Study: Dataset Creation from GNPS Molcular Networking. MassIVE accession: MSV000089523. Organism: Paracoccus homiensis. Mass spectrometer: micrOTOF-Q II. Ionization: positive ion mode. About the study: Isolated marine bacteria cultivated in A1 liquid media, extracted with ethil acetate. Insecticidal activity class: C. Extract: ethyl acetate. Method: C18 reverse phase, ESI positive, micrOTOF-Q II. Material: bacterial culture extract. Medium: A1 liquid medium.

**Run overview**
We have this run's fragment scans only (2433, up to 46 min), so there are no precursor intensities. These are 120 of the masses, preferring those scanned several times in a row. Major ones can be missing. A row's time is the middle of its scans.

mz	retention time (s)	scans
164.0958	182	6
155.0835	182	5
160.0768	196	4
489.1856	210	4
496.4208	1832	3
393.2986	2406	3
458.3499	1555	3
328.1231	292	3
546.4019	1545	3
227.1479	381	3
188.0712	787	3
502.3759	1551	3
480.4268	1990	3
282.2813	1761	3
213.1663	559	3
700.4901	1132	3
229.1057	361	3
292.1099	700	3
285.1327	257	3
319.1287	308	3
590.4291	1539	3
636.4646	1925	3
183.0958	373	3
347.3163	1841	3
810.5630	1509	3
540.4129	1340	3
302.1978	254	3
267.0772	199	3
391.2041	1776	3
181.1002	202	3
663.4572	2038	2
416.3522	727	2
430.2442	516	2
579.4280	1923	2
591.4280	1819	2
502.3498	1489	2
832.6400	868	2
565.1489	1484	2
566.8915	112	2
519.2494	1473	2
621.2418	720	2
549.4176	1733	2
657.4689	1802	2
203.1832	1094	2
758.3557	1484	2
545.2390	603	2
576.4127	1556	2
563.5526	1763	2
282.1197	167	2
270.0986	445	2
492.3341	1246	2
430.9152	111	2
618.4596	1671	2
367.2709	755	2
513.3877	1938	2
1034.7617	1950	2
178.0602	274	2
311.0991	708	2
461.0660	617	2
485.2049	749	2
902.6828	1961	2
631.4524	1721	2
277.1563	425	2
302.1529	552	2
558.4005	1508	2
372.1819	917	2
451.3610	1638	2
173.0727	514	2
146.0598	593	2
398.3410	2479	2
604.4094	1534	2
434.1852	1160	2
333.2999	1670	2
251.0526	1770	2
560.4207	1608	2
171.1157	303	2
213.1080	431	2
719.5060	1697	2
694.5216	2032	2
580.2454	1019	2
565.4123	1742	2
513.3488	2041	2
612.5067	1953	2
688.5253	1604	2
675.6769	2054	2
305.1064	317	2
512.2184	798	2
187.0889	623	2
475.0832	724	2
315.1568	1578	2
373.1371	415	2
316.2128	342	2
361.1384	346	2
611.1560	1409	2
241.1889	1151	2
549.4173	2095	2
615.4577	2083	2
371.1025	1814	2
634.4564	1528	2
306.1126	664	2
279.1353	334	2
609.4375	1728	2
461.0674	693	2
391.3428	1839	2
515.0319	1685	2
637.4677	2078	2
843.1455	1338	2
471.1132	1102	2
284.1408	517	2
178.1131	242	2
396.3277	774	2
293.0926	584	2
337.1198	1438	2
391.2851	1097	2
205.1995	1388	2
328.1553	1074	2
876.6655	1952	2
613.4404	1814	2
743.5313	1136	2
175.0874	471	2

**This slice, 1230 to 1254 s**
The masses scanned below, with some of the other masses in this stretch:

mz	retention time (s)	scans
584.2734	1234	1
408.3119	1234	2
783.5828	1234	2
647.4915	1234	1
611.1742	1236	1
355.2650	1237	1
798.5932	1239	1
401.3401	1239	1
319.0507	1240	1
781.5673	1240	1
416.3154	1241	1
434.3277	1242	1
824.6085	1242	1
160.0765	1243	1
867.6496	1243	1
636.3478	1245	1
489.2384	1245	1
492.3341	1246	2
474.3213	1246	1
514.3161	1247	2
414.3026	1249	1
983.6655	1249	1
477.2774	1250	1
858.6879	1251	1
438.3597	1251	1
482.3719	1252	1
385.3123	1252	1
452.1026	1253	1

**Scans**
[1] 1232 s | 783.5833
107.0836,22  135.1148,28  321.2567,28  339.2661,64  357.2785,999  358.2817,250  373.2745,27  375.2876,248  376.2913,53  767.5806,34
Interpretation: [M+H]+ of C48H78O8; a weak lead is CC(CCC(=O)O)C1CCC2C3C(O)CC4CC(OC(=O)CCC(C)C5CCC6C7C(O)CC8CC(O)CCC8(C)C7CC(O)C56C)CCC4(C)C3CCC12C or something close to it.
Structure candidates for C48H78O8 [M+H]+, most likely first:
CC(CCC(=O)O)C1CCC2C3C(O)CC4CC(OC(=O)CCC(C)C5CCC6C7C(O)CC8CC(O)CCC8(C)C7CC(O)C56C)CCC4(C)C3CCC12C 0.34
CC(CCC(=O)OC1CCC2(C)C(C1)CC(O)C1C2CC(O)C2(C)C(C(C)CCC(=O)O)CCC12)C1CCC2C3CCC4CC(O)CCC4(C)C3CC(O)C12C 0.10
CC(CCC(=O)OC1CCC2(C)C(C1)CC(O)C1C2CC(O)C2(C)C(C(C)CCC(=O)O)CCC12)C1CCC2C3C(O)CC4CC(O)CCC4(C)C3CCC12C 0.07
not listed 0.49
Peaks:
375.2876: C24H39O3+
357.2785: C24H37O2+
339.2661: C24H35O+

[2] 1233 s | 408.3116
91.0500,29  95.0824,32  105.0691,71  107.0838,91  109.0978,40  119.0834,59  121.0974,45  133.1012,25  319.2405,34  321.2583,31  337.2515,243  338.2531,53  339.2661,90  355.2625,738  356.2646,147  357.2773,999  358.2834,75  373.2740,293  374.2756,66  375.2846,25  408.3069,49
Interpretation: Composition C24H42NO4+; not identified further.
Structure candidates for C24H38O4 [M+NH4]+, most likely first:
7alpha-hydroxy-3-oxo-5beta-cholan-24-oate, CC(CCC(=O)O)C1CCC2C3C(O)CC4CC(=O)CCC4(C)C3CCC12C 0.11
Apocholic acid, CC(CCC(=O)O)C1CCC2=C3CCC4CC(O)CCC4(C)C3CC(O)C21C 0.05
CC(CCC(=O)O)C1CCC2C3CC(=O)C4CC(O)CCC4(C)C3CCC12C 0.04
not listed 0.80
Peaks:
408.3069: C24H42NO4+ (precursor)
373.2740: C24H37O3+ (loss of H2O + NH3)
355.2625: C24H35O2+ (loss of 2 H2O + NH3)
337.2515: C24H33O+
105.0691: C8H9+

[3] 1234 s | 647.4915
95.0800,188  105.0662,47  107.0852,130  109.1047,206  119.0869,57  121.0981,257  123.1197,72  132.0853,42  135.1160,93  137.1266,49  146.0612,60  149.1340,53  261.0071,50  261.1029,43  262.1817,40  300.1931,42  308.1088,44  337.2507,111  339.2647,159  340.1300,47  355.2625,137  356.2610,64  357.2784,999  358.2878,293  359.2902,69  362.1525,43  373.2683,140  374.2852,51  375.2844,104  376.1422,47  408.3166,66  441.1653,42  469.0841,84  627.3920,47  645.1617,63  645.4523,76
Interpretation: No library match. No confident formula. Fragments with one fitting formula: 135.1160 C10H15+, 107.0852 C8H11+.

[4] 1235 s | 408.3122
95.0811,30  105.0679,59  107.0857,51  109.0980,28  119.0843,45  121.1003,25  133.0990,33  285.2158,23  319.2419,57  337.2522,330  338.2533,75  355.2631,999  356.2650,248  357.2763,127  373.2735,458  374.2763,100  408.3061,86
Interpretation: [M+NH4]+ of C24H38O4; a weak lead is 7alpha-hydroxy-3-oxo-5beta-cholan-24-oate, CC(CCC(=O)O)C1CCC2C3C(O)CC4CC(=O)CCC4(C)C3CCC12C or something close to it. Class: Steroids and steroid derivatives.
Structure candidates for C24H38O4 [M+NH4]+, most likely first:
7alpha-hydroxy-3-oxo-5beta-cholan-24-oate, CC(CCC(=O)O)C1CCC2C3C(O)CC4CC(=O)CCC4(C)C3CCC12C 0.40
12alpha-hydroxy-3-oxo-5beta-cholan-24-oate, CC(CCC(=O)O)C1CCC2C3CCC4CC(=O)CCC4(C)C3CC(O)C12C 0.24
3beta-Hydroxy-11-oxo-5beta-cholan-24-oic Acid, CC(CCC(=O)O)C1CCC2C3CCC4CC(O)CCC4(C)C3C(=O)CC12C 0.06
CC(CCC(=O)O)C1CCC2C3CC(=O)C4CC(O)CCC4(C)C3CCC12C 0.05
not listed 0.25
Peaks:
408.3061: C24H42NO4+ (precursor)
373.2735: C24H37O3+ (loss of H2O + NH3)
355.2631: C24H35O2+ (loss of 2 H2O + NH3)
337.2522: C24H33O+
319.2419: C24H31+
119.0843: C9H11+
107.0857: C8H11+

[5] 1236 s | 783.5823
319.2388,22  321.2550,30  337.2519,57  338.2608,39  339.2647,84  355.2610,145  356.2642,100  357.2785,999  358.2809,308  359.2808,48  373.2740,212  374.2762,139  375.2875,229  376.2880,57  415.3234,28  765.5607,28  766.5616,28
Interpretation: [M+H]+ of C48H78O8; a weak lead is CC(CCC(=O)O)C1CCC2C3C(O)CC4CC(OC(=O)CCC(C)C5CCC6C7C(O)CC8CC(O)CCC8(C)C7CC(O)C56C)CCC4(C)C3CCC12C or something close to it.
Structure candidates for C48H78O8 [M+H]+, most likely first:
CC(CCC(=O)O)C1CCC2C3C(O)CC4CC(OC(=O)CCC(C)C5CCC6C7C(O)CC8CC(O)CCC8(C)C7CC(O)C56C)CCC4(C)C3CCC12C 0.35
CC(CCC(=O)OC1CCC2(C)C(C1)CC(O)C1C2CC(O)C2(C)C(C(C)CCC(=O)O)CCC12)C1CCC2C3CCC4CC(O)CCC4(C)C3CC(O)C12C 0.10
CC(CCC(=O)OC1CCC2(C)C(C1)CC(O)C1C2CC(O)C2(C)C(C(C)CCC(=O)O)CCC12)C1CCC2C3C(O)CC4CC(O)CCC4(C)C3CCC12C 0.07
not listed 0.48
Peaks:
375.2875: C24H39O3+
373.2740: C24H37O3+
357.2785: C24H37O2+
355.2610: C24H35O2+
339.2647: C24H35O+
337.2519: C24H33O+

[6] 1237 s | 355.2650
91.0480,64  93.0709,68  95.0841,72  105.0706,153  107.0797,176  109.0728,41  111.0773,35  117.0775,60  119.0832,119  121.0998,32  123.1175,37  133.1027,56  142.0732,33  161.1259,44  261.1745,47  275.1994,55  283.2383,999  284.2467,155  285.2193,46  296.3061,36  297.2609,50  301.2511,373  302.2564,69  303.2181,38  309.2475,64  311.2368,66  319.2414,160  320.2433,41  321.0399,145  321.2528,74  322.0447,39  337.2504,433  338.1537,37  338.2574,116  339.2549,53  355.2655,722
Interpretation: Elutes with scan 4, and together they fit one molecule, C24H38O4, as [M+NH4]+ there and [M+H-2H2O]+ here. From this scan alone: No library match. No confident formula. Losses from the precursor: H2O to 337.2504, 2 H2O to 319.2414.

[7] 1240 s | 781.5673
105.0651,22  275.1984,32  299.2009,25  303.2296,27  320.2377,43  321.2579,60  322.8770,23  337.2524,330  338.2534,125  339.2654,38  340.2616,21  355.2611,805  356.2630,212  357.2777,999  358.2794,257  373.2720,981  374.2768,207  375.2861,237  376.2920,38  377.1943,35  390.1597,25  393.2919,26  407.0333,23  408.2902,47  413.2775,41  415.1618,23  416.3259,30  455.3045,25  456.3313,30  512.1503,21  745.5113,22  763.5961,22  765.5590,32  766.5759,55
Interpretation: Composition C48H77O8+; not identified further. Class: Steroids and steroid derivatives.
Structure candidates, most likely first:
7alpha-hydroxy-3-oxo-5beta-cholan-24-oate, CC(CCC(=O)O)C1CCC2C3C(O)CC4CC(=O)CCC4(C)C3CCC12C as [2M+H]+ 0.10
CC(CCC(=O)O)C1CCC2C3C(O)CC4CC(OC(=O)CCC(C)C5CCC6C7C(O)CC8CC(O)CCC8(C)C7CC(=O)C56C)CCC4(C)C3CCC12C as [M+H]+ 0.05
12alpha-hydroxy-3-oxo-5beta-cholan-24-oate, CC(CCC(=O)O)C1CCC2C3CCC4CC(=O)CCC4(C)C3CC(O)C12C as [2M+H]+ 0.04
not listed 0.81
Peaks:
375.2861: C24H39O3+
373.2720: C24H37O3+
357.2777: C24H37O2+
355.2611: C24H35O2+
337.2524: C24H33O+
321.2579: C24H33+

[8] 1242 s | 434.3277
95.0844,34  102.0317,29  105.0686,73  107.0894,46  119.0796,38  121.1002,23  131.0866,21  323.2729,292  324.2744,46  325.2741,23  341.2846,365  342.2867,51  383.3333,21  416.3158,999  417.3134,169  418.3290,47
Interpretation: Tentative: Glycolithocholic acid (C26H43NO4, [M+H]+), C(C)(CCC(=O)NCC(=O)O)C1CCC2C3CCC4CC(O)CCC4(C)C3CCC12C, or a close isomer. Class: Lipids and lipid-like molecules > Steroids and steroid derivatives.
Peaks:
416.3158: C26H42NO3+ (loss of H2O)
341.2846: C24H37O+ (loss of C2H7NO3)
323.2729: C24H35+

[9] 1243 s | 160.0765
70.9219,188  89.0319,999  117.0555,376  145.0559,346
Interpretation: Best ion formula, uncertain: C10H10NO+. Much of the strong signal is not assigned to this ion.

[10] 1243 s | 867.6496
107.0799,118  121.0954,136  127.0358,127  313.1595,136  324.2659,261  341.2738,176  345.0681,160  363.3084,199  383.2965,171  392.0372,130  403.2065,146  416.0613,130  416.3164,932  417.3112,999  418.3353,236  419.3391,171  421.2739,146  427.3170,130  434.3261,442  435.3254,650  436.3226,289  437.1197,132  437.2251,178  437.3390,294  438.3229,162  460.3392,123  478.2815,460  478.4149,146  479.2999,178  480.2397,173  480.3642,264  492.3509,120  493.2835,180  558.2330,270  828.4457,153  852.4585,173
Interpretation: Elutes with scan 8, and together they fit one molecule, C26H43NO4, as [M+H]+ there and [2M+H]+ here. So this ion is probably C52H87N2O8+.
Peaks:
492.3509: C25H50NO8+
480.3642: C28H50NO5+
479.2999: C27H43O7+
478.4149: C34H54O+•
478.2815: C29H38N2O4+•
460.3392: C28H46NO4+
438.3229: C28H42N2O2+•
437.3390: C30H45O2+
436.3226: C22H46NO7+
435.3254: C30H43O2+
434.3261: C26H44NO4+
419.3391: C29H43N2+
363.3084: C20H43O5+
324.2659: C23H34N+
313.1595: C11H25N2O8+
107.0799: C3H11N2O2+

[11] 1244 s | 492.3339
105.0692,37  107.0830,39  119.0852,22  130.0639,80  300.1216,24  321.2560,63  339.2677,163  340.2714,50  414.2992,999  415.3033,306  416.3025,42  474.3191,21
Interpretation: Ion C28H46NO6+, likely [M+H]+ of C28H45NO6; structure open. Class: Steroids and steroid derivatives.
Structure candidates for C28H45NO6 [M+H]+, most likely first:
CC(=O)OC1CCC2(C)C(CCC3C2CC(O)C2(C)C(C(C)CCC(=O)NCC(=O)O)CCC32)C1 (in silico) 0.09
CC(=O)OC1CCC2(C)C(C1)CC(O)C1C2CCC2(C)C(C(C)CCC(=O)NCC(=O)O)CCC12 (in silico) 0.03
not listed 0.88
Peaks:
414.2992: C26H40NO3+ (loss of C2H6O3)
339.2677: C24H35O+
130.0639: C9H8N+

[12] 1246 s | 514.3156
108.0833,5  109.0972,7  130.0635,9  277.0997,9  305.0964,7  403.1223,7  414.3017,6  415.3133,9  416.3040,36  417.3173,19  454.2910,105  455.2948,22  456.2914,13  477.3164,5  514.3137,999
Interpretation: Appears at about the same time as scan 11, and the two masses fit one molecule, C28H45NO6, as [M+H]+ there and [M+Na]+ here. The ion is then C28H45NNaO6+.
Peaks:
514.3137: C28H45NNaO6+ (precursor)
477.3164: C28H45O6+ (loss of NNa)
454.2910: C26H41NNaO4+ (loss of C2H4O2)
305.0964: C14H18NaO6+
130.0635: C9H8N+

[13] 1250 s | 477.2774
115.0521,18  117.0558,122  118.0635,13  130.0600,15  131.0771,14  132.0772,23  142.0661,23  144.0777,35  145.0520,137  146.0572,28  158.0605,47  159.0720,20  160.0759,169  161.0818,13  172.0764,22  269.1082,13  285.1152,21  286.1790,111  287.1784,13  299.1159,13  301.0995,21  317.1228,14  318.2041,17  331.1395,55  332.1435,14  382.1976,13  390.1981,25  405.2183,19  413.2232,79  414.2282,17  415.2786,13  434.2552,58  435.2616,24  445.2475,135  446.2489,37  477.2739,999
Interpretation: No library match. No confident formula. Losses from the precursor: CH4O to 445.2475, C2H2O to 435.2616.

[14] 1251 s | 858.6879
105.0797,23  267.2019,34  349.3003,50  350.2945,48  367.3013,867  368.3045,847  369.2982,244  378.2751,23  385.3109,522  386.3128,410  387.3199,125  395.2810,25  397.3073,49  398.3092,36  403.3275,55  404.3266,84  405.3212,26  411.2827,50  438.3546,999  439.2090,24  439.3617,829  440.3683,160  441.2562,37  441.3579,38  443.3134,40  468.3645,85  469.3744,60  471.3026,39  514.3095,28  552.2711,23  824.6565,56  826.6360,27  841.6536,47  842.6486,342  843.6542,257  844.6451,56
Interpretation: Ion C52H92NO8+, likely [2M+NH4]+ of C26H44O4; structure open. Class: Steroids and steroid derivatives. Another ion of the same compound would help confirm this.
Peaks:
843.6542: C51H89NO8+•
842.6486: C51H88NO8+ (loss of CH4)
841.6536: C52H89O8+ (loss of NH3)
468.3645: C27H50NO5+
440.3683: C26H50NO4+
438.3546: C26H48NO4+
397.3073: C27H41O2+
385.3109: C26H41O2+
369.2982: C22H41O4+
368.3045: C26H40O+•

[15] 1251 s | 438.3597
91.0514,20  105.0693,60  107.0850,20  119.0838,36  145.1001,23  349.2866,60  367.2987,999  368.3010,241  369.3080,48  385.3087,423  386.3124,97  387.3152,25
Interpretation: Appears at about the same time as scan 14, and together they fit one molecule, C26H44O4, as [2M+NH4]+ there and [M+NH4]+ here. So this ion is probably C26H48NO4+.
Structure candidates for C26H44O4 [M+NH4]+, most likely first:
CCC(=O)CCC(C)C1CCC2C3C(O)CC4CC(O)CCC4(C)C3CC(O)C12C 0.18
CC(CCCC(C)(C)O)C1CCC2C(=CC=C3CC(O)C(O)C(O)C3)CCCC21C 0.03
not listed 0.79
Peaks:
385.3087: C26H41O2+ (loss of 2 H2O + NH3)
367.2987: C26H39O+
349.2866: C26H37+
105.0693: C8H9+

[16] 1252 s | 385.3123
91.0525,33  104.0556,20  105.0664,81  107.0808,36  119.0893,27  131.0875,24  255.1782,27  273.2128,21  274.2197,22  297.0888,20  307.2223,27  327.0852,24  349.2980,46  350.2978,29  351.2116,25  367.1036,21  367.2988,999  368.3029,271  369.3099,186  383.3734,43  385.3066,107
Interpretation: Elutes with scan 14, and together they fit one molecule, C26H44O4, as [2M+NH4]+ there and [M+H-2H2O]+ here. From this scan alone: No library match. Candidate ion formulas, none certain: C26H41O2+ 0.64. Losses from the precursor: H2O to 367.2988.

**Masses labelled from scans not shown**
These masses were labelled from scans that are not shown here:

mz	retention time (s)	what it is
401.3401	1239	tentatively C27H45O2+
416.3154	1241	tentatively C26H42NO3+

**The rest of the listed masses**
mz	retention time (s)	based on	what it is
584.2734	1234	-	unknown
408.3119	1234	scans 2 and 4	tentatively 7alpha-hydroxy-3-oxo-5beta-cholan-24-oate or an isomer, C24H38O4 [M+NH4]+
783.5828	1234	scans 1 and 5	tentatively CC(CCC(=O)O)C1CCC2C3C(O)CC4CC(OC(=O)CCC(C)C5CCC6C7C(O)CC8CC(O)CCC8(C)C7CC(O)C56C)CCC4(C)C3CCC12C or an isomer, C48H78O8 [M+H]+
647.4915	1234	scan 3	unknown
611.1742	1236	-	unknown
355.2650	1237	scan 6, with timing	probably [M+H-2H2O]+ of the molecule that gives 408.3119 (tentatively 7alpha-hydroxy-3-oxo-5beta-cholan-24-oate or an isomer)
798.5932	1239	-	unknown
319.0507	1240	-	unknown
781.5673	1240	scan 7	C48H77O8+
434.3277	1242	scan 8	tentatively Glycolithocholic acid or an isomer, C26H43NO4 [M+H]+
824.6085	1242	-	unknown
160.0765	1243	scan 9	tentatively C10H10NO+ (the spectrum may be mixed)
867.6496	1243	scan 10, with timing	probably [2M+H]+ of the molecule that gives 434.3277 (tentatively Glycolithocholic acid or an isomer)
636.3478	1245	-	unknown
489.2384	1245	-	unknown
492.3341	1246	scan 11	probably C28H45NO6 [M+H]+
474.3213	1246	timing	probably [M+H-H2O]+ of the molecule that gives 492.3341 (C28H45NO6)
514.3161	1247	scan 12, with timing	probably [M+Na]+ of the molecule that gives 492.3341 (C28H45NO6)
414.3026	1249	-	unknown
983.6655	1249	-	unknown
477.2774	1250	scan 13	unknown
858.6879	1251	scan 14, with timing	probably [2M+NH4]+ of the molecule that gives 438.3597 (C26H44O4)
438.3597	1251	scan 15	probably C26H44O4 [M+NH4]+
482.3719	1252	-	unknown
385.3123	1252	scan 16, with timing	probably [M+H-2H2O]+ of the molecule that gives 438.3597 (C26H44O4)
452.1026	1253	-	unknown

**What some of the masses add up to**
- At 1234 s, 2 masses probably come from one molecule, tentatively 7alpha-hydroxy-3-oxo-5beta-cholan-24-oate or an isomer (C24H38O4): 408.3119 [M+NH4]+ and 355.2650 [M+H-2H2O]+.
- At 1242 s, 2 masses probably come from one molecule, tentatively Glycolithocholic acid or an isomer (C26H43NO4): 434.3277 [M+H]+ and 867.6496 [2M+H]+.
- At 1246 s, 3 masses probably come from one molecule, C28H45NO6: 492.3341 [M+H]+, 514.3161 [M+Na]+ and 474.3213 [M+H-H2O]+.
- At 1251 s, 3 masses probably come from one molecule, C26H44O4: 438.3597 [M+NH4]+, 385.3123 [M+H-2H2O]+ and 858.6879 [2M+NH4]+.